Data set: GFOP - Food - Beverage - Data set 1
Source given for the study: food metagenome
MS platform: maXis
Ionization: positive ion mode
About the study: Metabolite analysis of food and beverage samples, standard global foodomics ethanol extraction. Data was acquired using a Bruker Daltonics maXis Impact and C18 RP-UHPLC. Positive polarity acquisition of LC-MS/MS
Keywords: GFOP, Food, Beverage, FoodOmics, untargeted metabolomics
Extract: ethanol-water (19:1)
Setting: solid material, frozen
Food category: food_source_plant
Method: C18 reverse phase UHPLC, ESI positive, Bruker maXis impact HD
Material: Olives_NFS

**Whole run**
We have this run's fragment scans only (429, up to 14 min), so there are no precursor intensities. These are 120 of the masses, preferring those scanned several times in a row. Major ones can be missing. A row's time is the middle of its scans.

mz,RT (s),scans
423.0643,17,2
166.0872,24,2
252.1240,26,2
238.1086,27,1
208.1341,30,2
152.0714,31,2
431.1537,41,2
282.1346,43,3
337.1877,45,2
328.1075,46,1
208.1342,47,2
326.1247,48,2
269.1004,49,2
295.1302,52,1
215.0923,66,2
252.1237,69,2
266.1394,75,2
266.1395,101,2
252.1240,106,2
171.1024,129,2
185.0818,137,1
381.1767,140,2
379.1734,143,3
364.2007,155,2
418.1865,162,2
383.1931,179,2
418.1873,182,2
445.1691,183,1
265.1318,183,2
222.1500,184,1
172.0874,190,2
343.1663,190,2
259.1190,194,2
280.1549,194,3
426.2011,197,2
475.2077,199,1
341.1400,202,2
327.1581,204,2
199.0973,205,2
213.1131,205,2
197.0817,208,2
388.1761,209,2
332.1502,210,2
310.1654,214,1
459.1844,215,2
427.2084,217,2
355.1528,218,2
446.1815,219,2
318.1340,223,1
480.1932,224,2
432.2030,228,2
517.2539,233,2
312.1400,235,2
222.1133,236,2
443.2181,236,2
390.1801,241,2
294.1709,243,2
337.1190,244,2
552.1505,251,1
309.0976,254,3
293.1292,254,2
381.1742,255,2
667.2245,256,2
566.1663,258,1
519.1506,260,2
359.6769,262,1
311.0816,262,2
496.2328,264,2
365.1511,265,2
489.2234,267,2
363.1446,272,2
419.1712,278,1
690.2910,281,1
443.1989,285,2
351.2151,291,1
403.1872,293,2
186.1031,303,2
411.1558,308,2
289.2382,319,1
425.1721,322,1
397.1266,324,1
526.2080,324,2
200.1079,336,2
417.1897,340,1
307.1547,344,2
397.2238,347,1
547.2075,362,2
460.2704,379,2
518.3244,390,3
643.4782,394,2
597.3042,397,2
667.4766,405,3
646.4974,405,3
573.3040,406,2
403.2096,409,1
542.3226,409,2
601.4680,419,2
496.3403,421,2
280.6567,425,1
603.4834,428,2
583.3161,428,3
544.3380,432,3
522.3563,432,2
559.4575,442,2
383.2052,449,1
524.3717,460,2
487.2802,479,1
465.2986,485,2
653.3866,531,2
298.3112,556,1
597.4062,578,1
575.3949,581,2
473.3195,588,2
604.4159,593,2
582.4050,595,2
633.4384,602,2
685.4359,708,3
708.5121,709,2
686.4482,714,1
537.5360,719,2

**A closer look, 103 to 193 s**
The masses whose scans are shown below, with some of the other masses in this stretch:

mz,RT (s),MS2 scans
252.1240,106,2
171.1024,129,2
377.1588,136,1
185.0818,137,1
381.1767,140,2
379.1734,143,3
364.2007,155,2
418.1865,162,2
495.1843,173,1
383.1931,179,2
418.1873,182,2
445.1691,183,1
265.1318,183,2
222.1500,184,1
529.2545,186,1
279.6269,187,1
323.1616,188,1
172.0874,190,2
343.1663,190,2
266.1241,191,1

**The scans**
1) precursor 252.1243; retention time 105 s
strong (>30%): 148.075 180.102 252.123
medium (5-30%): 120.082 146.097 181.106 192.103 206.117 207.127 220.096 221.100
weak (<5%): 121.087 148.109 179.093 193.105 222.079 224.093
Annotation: Precursor loses C2H4O2 to 192.103, C5H8O4 to 120.082. Low-mass fragments fit 148.109 C5H14N3O2+, 146.097 C10H12N+, 120.082 C8H10N+.

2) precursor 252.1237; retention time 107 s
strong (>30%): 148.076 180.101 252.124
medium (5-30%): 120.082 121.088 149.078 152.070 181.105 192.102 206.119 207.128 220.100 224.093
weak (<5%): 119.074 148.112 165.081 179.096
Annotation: Precursor loses C2H4 to 224.093, CH2O2 to 206.119, C2H4O2 to 192.102, C5H8O4 to 120.082. Ion formula probably C13H18NO4+. This spectrum alone may not be enough to confirm it. Confidence 0.63.

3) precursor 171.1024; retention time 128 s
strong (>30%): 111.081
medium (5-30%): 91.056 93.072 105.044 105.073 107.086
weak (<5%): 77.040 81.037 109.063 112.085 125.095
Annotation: Precursor loses C2H4O2 to 111.081, CH2O2 + H2O to 107.086. Low-mass fragments fit 111.081 C7H11O+, 107.086 C8H11+. Ranked ion formulas (unconfirmed): C9H15O3+, score 0.59.

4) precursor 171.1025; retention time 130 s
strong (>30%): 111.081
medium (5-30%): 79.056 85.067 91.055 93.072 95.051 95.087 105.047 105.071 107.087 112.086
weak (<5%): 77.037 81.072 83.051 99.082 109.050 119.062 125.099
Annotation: Precursor loses C2H4O2 to 111.081, CH2O2 + H2O to 107.087. Low-mass fragments fit 111.081 C7H11O+, 105.071 C8H9+. Ranked ion formulas (unconfirmed): C9H15O3+, score 0.50.

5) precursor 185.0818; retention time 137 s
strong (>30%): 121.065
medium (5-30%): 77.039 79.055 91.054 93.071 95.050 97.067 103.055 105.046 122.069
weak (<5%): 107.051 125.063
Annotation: Precursor loses CH2O2 + H2O to 121.065. Ion C9H13O4+, likely [M+H]+ of C9H12O4; structure open. Confidence 0.84.

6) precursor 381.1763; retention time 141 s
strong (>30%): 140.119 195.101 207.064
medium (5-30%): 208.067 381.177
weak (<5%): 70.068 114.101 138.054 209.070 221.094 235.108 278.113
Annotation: Ion formula probably C16H29O10+. Another ion of the same compound would help confirm this.

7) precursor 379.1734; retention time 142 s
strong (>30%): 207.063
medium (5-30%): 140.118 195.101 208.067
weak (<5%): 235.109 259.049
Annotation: Low-mass fragments fit 140.118 C7H14N3+. Ranked ion formulas (unconfirmed): C16H23N6O5+, score 0.16.

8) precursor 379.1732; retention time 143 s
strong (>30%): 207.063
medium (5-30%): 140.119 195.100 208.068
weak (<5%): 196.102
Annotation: Unknown.

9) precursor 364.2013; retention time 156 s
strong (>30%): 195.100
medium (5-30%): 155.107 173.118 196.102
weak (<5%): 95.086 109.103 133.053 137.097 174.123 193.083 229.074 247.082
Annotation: Low-mass fragments fit 173.118 C9H17O3+, 155.107 C9H15O2+.

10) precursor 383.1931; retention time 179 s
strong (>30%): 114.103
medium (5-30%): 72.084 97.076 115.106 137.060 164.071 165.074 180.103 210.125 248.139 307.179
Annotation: Ion formula probably C16H31O10+. This scan alone may not settle the call.

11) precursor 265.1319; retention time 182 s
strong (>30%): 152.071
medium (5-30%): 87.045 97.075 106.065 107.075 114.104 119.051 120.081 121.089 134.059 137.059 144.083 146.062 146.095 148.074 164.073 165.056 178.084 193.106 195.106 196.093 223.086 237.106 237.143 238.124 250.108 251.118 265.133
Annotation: Low-mass fragments fit 120.081 C8H10N+, 87.045 C4H7O2+.

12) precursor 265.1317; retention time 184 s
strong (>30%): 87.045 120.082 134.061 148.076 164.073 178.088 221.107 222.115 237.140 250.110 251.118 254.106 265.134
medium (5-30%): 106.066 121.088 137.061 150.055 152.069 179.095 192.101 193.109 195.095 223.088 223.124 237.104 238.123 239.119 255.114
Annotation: Low-mass fragments fit 120.082 C8H10N+, 106.066 C7H8N+, 87.045 C4H7O2+.

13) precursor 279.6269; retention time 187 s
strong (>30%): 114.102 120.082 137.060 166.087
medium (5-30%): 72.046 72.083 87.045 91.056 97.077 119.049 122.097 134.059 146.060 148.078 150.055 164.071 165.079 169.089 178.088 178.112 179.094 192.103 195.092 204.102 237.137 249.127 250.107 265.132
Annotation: Low-mass fragments fit 72.046 C3H6NO+.

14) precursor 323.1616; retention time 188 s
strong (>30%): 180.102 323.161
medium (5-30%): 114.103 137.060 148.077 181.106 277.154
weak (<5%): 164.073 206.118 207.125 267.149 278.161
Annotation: Ion C16H23N2O5+, likely [M+H]+ of C16H22N2O5; structure open. Confidence 0.98.

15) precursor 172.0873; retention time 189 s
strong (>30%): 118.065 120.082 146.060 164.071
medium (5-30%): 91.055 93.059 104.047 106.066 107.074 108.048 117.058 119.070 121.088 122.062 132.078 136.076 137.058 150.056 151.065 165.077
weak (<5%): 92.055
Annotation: Low-mass fragments fit 106.066 C7H8N+, 91.055 C7H7+.

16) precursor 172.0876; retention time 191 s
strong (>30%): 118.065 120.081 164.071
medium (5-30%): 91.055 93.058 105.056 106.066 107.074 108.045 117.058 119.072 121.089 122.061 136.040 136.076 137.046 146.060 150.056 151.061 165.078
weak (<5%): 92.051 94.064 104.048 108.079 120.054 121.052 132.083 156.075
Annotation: Low-mass fragments fit 118.065 C8H8N+, 91.055 C7H7+.

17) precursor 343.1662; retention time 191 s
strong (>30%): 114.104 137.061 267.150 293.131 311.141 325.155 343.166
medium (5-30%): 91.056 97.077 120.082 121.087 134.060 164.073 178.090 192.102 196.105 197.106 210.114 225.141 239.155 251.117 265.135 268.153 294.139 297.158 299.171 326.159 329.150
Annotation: Ion C19H23N2O4+, likely [M+H]+ of C19H22N2O4; structure open. Confidence 0.71.

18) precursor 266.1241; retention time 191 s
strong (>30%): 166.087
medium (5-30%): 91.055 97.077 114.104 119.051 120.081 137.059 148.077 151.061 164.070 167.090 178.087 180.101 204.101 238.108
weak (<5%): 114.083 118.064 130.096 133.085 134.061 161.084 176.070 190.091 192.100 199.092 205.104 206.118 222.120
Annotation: Low-mass fragments fit 97.077 C5H9N2+. Ranked ion formulas (unconfirmed): C10H20NO7+, score 0.39; C11H16N5O3+, score 0.10.

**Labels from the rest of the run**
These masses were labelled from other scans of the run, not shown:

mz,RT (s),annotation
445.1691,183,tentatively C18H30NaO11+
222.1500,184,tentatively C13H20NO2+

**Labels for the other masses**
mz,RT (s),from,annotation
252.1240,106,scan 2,tentatively C13H18NO4+
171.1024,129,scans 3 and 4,not assigned
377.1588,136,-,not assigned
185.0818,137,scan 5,probably C9H12O4 [M+H]+
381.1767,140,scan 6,tentatively C16H29O10+
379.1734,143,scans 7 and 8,not assigned
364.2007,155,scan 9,not assigned
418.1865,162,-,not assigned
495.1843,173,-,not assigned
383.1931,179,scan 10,tentatively C16H31O10+
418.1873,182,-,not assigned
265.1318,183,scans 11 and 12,not assigned
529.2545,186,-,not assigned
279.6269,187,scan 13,not assigned
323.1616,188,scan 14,probably C16H22N2O5 [M+H]+
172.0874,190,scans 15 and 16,not assigned
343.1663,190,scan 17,probably C19H22N2O4 [M+H]+
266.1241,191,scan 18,not assigned